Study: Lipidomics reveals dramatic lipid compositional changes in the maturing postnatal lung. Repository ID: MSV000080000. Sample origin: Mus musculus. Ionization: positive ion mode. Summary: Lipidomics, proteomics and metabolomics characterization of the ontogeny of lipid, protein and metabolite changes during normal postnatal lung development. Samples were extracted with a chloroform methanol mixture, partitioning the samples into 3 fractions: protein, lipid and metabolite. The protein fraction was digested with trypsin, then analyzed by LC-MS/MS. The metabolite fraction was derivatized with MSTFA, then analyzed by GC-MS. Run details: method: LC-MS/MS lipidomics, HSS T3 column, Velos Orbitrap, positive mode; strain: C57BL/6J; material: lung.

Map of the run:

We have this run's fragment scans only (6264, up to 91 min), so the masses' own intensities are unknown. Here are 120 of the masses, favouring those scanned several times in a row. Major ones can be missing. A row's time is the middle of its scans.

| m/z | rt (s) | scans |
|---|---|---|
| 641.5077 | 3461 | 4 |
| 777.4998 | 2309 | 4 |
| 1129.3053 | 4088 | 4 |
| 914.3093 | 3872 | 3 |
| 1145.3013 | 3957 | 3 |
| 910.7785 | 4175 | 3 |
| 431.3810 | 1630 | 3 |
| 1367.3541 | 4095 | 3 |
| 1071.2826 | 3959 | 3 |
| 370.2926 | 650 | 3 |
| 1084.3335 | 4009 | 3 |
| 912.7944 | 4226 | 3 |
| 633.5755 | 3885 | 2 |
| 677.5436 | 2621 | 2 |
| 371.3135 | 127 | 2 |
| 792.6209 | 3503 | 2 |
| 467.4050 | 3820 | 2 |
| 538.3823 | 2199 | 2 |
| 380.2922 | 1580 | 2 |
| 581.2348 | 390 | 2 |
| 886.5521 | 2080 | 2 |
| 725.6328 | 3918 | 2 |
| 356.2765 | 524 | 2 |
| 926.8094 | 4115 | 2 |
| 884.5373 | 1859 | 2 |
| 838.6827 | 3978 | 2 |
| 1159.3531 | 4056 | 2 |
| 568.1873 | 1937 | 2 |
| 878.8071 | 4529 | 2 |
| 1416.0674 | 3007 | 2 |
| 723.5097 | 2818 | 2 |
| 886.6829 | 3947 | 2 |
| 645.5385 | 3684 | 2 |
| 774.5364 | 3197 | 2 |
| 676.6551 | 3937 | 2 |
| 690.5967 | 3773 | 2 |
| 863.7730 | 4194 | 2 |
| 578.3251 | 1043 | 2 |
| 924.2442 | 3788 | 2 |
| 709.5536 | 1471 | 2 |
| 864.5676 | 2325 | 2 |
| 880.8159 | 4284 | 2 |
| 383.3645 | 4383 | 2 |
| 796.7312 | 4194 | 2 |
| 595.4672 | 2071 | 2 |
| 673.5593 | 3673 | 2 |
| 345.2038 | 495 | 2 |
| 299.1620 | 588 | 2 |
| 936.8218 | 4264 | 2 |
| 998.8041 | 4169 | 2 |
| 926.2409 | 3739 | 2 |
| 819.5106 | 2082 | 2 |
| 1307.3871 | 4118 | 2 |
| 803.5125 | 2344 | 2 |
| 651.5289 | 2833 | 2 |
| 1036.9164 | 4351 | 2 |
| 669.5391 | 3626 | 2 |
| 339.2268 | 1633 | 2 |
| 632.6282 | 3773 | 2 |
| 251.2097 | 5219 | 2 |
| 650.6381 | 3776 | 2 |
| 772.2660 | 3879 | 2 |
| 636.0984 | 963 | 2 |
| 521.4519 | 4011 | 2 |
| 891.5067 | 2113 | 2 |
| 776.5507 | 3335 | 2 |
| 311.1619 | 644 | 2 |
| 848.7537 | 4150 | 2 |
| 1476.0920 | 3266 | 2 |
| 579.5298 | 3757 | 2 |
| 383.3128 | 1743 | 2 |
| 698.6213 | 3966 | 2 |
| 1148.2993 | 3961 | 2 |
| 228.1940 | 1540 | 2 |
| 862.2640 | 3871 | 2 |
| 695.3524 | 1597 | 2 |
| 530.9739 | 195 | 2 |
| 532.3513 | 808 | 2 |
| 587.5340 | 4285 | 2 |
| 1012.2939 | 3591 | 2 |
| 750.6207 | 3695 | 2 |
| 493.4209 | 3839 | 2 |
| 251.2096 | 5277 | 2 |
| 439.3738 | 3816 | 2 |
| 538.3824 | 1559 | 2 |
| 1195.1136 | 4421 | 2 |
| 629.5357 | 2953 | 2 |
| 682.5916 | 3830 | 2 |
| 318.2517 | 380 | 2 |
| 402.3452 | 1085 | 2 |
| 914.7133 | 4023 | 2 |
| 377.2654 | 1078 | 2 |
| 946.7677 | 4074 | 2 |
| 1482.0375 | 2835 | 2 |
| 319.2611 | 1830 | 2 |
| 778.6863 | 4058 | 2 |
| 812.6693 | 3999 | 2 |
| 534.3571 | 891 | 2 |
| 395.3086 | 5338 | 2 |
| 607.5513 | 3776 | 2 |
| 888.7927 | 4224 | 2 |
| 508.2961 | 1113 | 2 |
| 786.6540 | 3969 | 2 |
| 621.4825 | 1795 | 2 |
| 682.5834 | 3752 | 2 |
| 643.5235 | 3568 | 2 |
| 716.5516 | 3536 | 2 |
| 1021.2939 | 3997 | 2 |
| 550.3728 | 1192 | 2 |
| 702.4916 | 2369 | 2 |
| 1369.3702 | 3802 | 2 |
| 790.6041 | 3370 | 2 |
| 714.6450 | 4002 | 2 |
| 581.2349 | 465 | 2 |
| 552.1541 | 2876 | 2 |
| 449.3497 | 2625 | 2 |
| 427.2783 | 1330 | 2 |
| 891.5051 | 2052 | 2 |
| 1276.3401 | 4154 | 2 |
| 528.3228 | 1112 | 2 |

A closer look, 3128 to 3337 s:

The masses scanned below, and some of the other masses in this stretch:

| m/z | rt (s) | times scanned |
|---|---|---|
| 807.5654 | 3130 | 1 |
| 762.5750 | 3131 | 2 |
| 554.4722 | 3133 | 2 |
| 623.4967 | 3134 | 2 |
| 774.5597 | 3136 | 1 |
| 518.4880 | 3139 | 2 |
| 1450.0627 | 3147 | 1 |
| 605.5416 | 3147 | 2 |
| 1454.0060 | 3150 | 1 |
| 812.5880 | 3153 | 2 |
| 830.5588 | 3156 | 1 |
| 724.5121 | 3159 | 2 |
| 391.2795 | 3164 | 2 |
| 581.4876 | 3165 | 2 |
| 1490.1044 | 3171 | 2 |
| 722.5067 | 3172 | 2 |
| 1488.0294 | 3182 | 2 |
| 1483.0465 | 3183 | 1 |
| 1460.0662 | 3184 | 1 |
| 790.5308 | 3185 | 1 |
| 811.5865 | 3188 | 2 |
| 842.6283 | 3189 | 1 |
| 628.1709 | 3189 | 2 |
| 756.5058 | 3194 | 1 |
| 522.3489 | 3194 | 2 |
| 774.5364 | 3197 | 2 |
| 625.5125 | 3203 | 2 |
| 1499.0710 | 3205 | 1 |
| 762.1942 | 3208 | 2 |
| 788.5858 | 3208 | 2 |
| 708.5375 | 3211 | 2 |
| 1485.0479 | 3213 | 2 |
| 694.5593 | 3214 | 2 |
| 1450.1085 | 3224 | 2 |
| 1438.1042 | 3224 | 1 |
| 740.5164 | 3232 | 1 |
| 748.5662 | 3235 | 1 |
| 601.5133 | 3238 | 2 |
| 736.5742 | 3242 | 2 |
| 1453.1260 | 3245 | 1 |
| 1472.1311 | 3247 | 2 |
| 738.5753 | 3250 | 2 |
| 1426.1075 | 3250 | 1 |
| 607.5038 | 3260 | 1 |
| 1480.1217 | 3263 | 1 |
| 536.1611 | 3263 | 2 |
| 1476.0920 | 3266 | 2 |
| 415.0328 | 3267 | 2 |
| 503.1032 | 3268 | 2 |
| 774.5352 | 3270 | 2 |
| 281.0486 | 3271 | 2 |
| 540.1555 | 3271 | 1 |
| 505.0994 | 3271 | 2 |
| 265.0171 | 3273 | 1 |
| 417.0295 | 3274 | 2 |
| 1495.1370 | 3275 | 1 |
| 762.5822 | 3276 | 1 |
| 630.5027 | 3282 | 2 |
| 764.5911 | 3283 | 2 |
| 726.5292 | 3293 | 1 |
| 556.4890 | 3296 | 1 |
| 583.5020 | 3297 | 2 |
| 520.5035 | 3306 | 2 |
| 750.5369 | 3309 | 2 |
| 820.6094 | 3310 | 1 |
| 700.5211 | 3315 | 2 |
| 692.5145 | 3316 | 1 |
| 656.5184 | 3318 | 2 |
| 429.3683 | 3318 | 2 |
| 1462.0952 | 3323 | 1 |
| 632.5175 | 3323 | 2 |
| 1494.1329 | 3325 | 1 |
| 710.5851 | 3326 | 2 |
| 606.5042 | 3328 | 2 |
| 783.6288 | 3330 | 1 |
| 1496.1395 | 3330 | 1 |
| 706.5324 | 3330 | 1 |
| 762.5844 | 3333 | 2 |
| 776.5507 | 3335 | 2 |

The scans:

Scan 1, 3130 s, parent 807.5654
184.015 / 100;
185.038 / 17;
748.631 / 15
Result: A weak lead: PC 38:6, C46H80NO8P, [M+H]+. What was isolated is the M+1 isotope of that ion. (p = 0.62)

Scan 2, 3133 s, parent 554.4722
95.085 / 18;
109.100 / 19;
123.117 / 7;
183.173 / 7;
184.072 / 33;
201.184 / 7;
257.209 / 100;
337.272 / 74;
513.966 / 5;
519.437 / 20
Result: The fragments point to diacylglycerol: DG 12:0_18:2, C33H60O5, [M+NH4]+. Chain lengths come from the fragments; sn-positions and double-bond positions are open.
Peak assignments:
95.085: C7H11+
109.100: C8H13+
183.173: C12H23O+
201.184: C12H25O2+
257.209: C15H29O3+
337.272: C21H37O3+
519.437: C33H59O4+ (loss of H2O + NH3)

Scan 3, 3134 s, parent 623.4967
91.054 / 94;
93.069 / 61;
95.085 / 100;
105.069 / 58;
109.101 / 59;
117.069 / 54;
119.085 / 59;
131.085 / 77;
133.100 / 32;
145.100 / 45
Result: C41H67O4+; most likely C41H68O5 as [M+H-H2O]+. No structure assigned. (p = 0.96). Likely class: Glycerolipids.
Peak assignments:
91.054: C7H7+
93.069: C7H9+
95.085: C7H11+
105.069: C8H9+
109.101: C8H13+
117.069: C9H9+
119.085: C9H11+
131.085: C10H11+
133.100: C10H13+
145.100: C11H13+

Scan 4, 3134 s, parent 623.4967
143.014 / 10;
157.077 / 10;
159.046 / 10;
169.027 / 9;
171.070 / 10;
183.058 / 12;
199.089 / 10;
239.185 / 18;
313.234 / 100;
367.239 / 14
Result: C41H67O4+; most likely C41H68O5 as [M+H-H2O]+. No structure assigned. (p = 0.90). Likely class: Glycerolipids. This scan alone may not settle the call.
Peak assignments:
313.234: C18H33O4+

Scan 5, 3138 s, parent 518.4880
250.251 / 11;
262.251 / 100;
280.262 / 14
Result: Ion formula C34H64NO2+; adduct and structure open. (p = 1.00).
Peak assignments:
250.251: C17H32N+
262.251: C18H32N+
280.262: C18H34NO+

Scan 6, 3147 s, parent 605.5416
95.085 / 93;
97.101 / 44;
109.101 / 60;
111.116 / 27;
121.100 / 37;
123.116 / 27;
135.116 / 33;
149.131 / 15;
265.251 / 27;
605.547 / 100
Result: C39H73O4+; most likely C39H74O5 as [M+H-H2O]+. No structure assigned. (p = 0.95). Likely class: Glycerolipids.
Peak assignments:
95.085: C7H11+
97.101: C7H13+
109.101: C8H13+
111.116: C8H15+
121.100: C9H13+
123.116: C9H15+
135.116: C10H15+
149.131: C11H17+
265.251: C18H33O+
605.547: precursor

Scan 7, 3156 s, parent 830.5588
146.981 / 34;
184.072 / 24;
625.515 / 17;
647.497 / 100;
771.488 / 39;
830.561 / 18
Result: C46H82NNaO8P+; most likely C46H82NO8P as [M+Na]+. No structure assigned. (p = 0.78). Likely class: Glycerophospholipids.
Peak assignments:
146.981: C2H5NaO4P+
771.488: C43H73NaO8P+ (loss of C3H9N)
830.561: precursor

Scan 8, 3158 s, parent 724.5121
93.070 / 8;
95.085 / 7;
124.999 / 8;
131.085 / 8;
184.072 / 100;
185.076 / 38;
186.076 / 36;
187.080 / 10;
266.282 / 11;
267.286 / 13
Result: Best ion formula, uncertain: C41H73NO7P+. What was isolated is the M+2 isotope of that ion. (p = 0.74)

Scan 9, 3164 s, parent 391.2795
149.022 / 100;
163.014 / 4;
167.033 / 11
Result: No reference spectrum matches. Candidate ion formulas, none certain: C24H39O4+, score 0.12.

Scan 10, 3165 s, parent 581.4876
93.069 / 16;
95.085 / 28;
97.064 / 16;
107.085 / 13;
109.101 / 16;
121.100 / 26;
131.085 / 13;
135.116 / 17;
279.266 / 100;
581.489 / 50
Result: Best ion formula, uncertain: C39H65O3+.
Peak assignments:
93.069: C7H9+
95.085: C7H11+
97.064: C6H9O+
107.085: C8H11+
109.101: C8H13+
121.100: C9H13+
131.085: C10H11+
135.116: C10H15+
279.266: C19H35O+
581.489: precursor

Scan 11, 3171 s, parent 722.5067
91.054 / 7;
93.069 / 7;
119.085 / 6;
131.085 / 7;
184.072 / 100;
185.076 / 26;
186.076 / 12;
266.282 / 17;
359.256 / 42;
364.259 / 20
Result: Ion formula C41H73NO7P+; adduct and structure open. (p = 1.00). Likely class: Glycerophospholipids.
Peak assignments:
91.054: C7H7+
93.069: C7H9+
119.085: C9H11+
131.085: C10H11+
184.072: C5H15NO4P+
266.282: C18H36N+
359.256: C23H35O3+
364.259: C18H39NO4P+

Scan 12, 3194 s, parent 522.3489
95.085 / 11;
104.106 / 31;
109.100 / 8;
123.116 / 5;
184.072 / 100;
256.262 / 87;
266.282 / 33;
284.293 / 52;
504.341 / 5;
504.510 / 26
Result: Fragments are those of a lysophosphatidylcholine. Mass fits LPC 18:1, C26H52NO7P, as [M+H]+. Double-bond position and branching are not determined.
Peak assignments:
95.085: C7H11+
104.106: C5H14NO+
109.100: C8H13+
123.116: C9H15+
184.072: C5H15NO4P+
256.262: C16H34NO+
266.282: C18H36N+
284.293: C18H38NO+
504.341: C26H51NO6P+ (loss of H2O)

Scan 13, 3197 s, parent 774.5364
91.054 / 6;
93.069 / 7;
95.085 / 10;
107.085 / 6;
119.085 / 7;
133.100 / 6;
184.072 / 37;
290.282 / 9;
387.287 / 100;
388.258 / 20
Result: Ion formula C45H77NO7P+; adduct and structure open. (p = 1.00). Likely class: Glycerophospholipids.
Peak assignments:
91.054: C7H7+
93.069: C7H9+
95.085: C7H11+
107.085: C8H11+
119.085: C9H11+
133.100: C10H13+
184.072: C5H15NO4P+
290.282: C20H36N+
387.287: C25H39O3+
388.258: C20H39NO4P+

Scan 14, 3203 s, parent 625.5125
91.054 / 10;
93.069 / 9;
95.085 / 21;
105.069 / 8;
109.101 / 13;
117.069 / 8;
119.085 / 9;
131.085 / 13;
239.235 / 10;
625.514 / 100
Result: C41H69O4+; most likely C41H70O5 as [M+H-H2O]+. No structure assigned. (p = 0.98). Likely class: Glycerolipids.
Peak assignments:
91.054: C7H7+
93.069: C7H9+
95.085: C7H11+
105.069: C8H9+
109.101: C8H13+
117.069: C9H9+
119.085: C9H11+
131.085: C10H11+
239.235: C16H31O+
625.514: precursor

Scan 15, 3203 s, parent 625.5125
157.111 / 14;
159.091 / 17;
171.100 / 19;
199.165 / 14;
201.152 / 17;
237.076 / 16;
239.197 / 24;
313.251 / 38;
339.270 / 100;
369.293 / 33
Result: Ion formula C41H69O4+; adduct and structure open. This scan alone may not settle the call.

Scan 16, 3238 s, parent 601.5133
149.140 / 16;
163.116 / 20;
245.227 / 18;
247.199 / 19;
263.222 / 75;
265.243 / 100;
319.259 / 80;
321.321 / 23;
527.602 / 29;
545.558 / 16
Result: Ion formula C39H69O4+; adduct and structure open. This scan alone may not settle the call. Some main peaks are unassigned, so the spectrum may be mixed.

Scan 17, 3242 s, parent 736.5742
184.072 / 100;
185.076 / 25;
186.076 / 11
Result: A weak lead: PC O-32:0;O, C40H82NO8P, [M+H]+. (p = 0.83).
Peak assignments:
184.072: C5H15NO4P+

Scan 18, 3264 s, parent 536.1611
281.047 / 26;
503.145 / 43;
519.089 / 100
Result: Reads as siloxane background ion. This scan alone may not settle the call. (p = 0.93)

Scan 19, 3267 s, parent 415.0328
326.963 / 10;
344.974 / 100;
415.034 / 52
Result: Reads as inorganic or metal-containing ion. (p = 0.80)

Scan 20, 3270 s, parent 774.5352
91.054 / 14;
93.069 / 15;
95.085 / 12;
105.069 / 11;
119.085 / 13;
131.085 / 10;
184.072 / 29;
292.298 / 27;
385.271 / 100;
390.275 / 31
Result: Ion formula C45H77NO7P+; adduct and structure open. (p = 1.00). Likely class: Glycerophospholipids.
Peak assignments:
91.054: C7H7+
93.069: C7H9+
95.085: C7H11+
105.069: C8H9+
119.085: C9H11+
131.085: C10H11+
184.072: C5H15NO4P+
292.298: C20H38N+
385.271: C25H37O3+
390.275: C20H41NO4P+

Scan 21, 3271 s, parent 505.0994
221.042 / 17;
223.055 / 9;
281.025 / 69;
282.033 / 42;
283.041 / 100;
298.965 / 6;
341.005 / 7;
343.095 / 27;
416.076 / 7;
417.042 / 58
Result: Reads as siloxane background ion. This scan alone may not settle the call. (p = 0.93)

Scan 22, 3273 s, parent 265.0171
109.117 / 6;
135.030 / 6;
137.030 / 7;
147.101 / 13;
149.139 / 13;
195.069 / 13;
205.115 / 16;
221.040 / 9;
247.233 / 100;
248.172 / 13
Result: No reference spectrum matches. No confident formula.

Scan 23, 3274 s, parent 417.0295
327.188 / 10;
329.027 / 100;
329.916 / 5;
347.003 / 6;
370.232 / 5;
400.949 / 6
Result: Reads as inorganic or metal-containing ion. This scan alone may not settle the call. (p = 0.78)

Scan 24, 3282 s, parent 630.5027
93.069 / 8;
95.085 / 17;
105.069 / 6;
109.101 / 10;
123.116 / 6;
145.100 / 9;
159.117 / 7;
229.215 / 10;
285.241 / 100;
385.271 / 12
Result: Best ion formula, uncertain: C39H68NO5+.
Peak assignments:
93.069: C7H9+
95.085: C7H11+
105.069: C8H9+
109.101: C8H13+
123.116: C9H15+
145.100: C11H13+
159.117: C12H15+
229.215: C14H29O2+
285.241: C17H33O3+
385.271: C25H37O3+

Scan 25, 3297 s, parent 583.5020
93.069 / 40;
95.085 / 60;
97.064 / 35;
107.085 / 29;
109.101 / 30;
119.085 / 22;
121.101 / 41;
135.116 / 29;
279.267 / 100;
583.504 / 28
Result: Best ion formula, uncertain: C39H67O3+. (p = 0.51).
Peak assignments:
93.069: C7H9+
95.085: C7H11+
97.064: C6H9O+
107.085: C8H11+
109.101: C8H13+
119.085: C9H11+
121.101: C9H13+
135.116: C10H15+
279.267: C19H35O+
583.504: precursor

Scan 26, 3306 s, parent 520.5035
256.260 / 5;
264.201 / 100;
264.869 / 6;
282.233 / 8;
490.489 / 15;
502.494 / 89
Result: Ion formula C34H66NO2+; adduct and structure open. This scan alone may not settle the call.

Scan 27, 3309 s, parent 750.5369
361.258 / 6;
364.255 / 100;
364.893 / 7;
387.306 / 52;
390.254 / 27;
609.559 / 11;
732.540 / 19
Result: Best ion formula, uncertain: C43H77NO7P+. This scan alone may not settle the call.

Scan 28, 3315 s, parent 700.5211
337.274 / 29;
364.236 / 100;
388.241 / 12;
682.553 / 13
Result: Ion formula C39H75NO7P+; adduct and structure open. (p = 0.97). Likely class: Glycerophospholipids. This scan alone may not settle the call.
Peak assignments:
337.274: C24H35N+•

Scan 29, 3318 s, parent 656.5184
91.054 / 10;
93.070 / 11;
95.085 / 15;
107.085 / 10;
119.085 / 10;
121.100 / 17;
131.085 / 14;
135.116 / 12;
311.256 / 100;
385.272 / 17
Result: Best ion formula, uncertain: C41H70NO5+.
Peak assignments:
91.054: C7H7+
93.070: C7H9+
95.085: C7H11+
107.085: C8H11+
119.085: C9H11+
121.100: C9H13+
131.085: C10H11+
135.116: C10H15+
311.256: C19H35O3+
385.272: C25H37O3+

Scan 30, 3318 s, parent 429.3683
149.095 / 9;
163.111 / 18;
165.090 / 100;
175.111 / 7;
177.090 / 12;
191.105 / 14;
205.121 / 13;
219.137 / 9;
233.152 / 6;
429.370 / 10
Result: Ion formula C29H49O2+; adduct and structure open. (p = 0.99). Likely class: Prenol lipids.
Peak assignments:
149.095: C10H13O+
163.111: C11H15O+
165.090: C10H13O2+
175.111: C12H15O+
177.090: C11H13O2+
191.105: C12H15O2+
205.121: C13H17O2+
219.137: C14H19O2+
233.152: C15H21O2+
429.370: precursor

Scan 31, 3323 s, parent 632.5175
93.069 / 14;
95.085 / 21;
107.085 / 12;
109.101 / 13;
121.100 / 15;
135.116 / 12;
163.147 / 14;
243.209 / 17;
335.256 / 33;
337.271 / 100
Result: [M+NH4]+ of DG 18:2_18:3, C39H66O5 (rule-based lipid annotation).
Peak assignments:
93.069: C7H9+
95.085: C7H11+
107.085: C8H11+
109.101: C8H13+
121.100: C9H13+
135.116: C10H15+
163.147: C12H19+
243.209: C18H27+
335.256: C21H35O3+
337.271: C21H37O3+

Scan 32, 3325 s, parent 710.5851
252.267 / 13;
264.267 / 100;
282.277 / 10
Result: C42H80NO7+; most likely C42H81NO8 as [M+H-H2O]+. No structure assigned. (p = 0.99). Likely class: Sphingolipids.
Peak assignments:
252.267: C17H34N+
264.267: C18H34N+
282.277: C18H36NO+

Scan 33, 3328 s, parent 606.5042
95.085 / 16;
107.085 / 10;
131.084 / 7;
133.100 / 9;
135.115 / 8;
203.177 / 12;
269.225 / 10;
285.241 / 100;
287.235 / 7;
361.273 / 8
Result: Best ion formula, uncertain: C37H68NO5+.
Peak assignments:
95.085: C7H11+
107.085: C8H11+
131.084: C10H11+
133.100: C10H13+
203.177: C15H23+
269.225: C20H29+
285.241: C17H33O3+
287.235: C20H31O+
361.273: C23H37O3+

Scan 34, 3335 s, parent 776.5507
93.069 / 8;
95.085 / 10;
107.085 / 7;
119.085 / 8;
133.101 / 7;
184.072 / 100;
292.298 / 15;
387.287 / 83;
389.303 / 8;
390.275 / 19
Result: Ion formula C45H79NO7P+; adduct and structure open. (p = 1.00). Likely class: Glycerophospholipids.
Peak assignments:
93.069: C7H9+
95.085: C7H11+
107.085: C8H11+
119.085: C9H11+
133.101: C10H13+
184.072: C5H15NO4P+
292.298: C20H38N+
387.287: C25H39O3+
389.303: C25H41O3+
390.275: C20H41NO4P+

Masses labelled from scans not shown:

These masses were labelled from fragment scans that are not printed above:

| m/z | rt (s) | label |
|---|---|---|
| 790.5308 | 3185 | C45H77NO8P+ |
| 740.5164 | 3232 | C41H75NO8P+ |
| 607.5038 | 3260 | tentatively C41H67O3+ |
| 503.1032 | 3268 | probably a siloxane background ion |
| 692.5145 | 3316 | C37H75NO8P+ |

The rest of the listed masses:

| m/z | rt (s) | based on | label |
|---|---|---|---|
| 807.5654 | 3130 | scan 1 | perhaps an isotope peak of C46H81NO8P+ |
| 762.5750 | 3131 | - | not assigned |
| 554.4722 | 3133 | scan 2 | DG 12:0_18:2, C33H60O5 [M+NH4]+ |
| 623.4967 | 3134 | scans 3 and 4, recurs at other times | probably C41H68O5 [M+H-H2O]+ (perhaps background, or a peak's tail) |
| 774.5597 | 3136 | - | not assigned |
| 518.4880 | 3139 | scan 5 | C34H64NO2+ |
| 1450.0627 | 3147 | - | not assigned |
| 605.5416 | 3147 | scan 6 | probably C39H74O5 [M+H-H2O]+ |
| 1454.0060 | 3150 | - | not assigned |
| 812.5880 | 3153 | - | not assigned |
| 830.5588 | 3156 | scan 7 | probably C46H82NO8P [M+Na]+ |
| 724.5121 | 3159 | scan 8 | perhaps an isotope peak of C41H73NO7P+ |
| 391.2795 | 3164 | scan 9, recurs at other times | not assigned (perhaps background, or a peak's tail) |
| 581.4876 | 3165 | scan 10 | tentatively C39H65O3+ |
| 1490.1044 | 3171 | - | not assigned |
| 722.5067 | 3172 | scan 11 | C41H73NO7P+ |
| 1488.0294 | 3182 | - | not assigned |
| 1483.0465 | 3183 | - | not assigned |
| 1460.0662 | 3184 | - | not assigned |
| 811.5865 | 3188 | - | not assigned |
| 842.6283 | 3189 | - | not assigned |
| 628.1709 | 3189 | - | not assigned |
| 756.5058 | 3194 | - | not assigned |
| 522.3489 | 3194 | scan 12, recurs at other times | LPC 18:1, C26H52NO7P [M+H]+ (perhaps background, or a peak's tail) |
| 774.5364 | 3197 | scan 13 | C45H77NO7P+ |
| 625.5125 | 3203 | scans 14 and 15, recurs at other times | probably C41H70O5 [M+H-H2O]+ (perhaps background, or a peak's tail) |
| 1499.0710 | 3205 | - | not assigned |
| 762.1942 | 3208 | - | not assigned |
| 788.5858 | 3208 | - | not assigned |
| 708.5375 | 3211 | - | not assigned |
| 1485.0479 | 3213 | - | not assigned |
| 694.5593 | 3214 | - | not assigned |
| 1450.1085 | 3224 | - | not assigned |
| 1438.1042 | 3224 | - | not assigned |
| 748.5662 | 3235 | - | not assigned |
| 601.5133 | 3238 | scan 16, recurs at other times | probably C39H69O4+ (the spectrum may be mixed) (perhaps background, or a peak's tail) |
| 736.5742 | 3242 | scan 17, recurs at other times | tentatively PC O-32:0;O, C40H82NO8P [M+H]+ (perhaps background, or a peak's tail) |
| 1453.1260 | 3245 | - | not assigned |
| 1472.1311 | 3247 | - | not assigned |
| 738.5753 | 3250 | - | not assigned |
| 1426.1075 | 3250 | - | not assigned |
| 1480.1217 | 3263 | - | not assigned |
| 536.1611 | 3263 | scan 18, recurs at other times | probably a siloxane background ion (perhaps background, or a peak's tail) |
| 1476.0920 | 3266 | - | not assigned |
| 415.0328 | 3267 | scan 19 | probably an inorganic or metal-containing ion |
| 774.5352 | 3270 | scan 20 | C45H77NO7P+ |
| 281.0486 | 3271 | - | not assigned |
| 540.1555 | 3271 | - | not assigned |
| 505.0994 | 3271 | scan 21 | probably a siloxane background ion |
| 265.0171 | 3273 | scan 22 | not assigned |
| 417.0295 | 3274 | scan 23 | probably an inorganic or metal-containing ion |
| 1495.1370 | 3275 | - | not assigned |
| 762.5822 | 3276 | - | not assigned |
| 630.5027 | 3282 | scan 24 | tentatively C39H68NO5+ |
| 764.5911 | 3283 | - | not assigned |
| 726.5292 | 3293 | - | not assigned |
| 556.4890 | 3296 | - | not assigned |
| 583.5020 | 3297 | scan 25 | tentatively C39H67O3+ |
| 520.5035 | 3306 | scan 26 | probably C34H66NO2+ |
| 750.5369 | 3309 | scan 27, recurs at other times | tentatively C43H77NO7P+ (perhaps background, or a peak's tail) |
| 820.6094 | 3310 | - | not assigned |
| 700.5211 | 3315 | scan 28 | probably C39H75NO7P+ |
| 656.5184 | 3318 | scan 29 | tentatively C41H70NO5+ |
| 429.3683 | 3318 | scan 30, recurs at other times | C29H49O2+ (perhaps background, or a peak's tail) |
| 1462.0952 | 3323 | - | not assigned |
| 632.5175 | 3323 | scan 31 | DG 18:2_18:3, C39H66O5 [M+NH4]+ |
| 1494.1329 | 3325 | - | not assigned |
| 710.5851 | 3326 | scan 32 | probably C42H81NO8 [M+H-H2O]+ |
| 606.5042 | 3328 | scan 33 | tentatively C37H68NO5+ |
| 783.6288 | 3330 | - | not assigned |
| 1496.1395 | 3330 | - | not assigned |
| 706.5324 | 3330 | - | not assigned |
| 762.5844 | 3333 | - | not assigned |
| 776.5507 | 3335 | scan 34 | C45H79NO7P+ |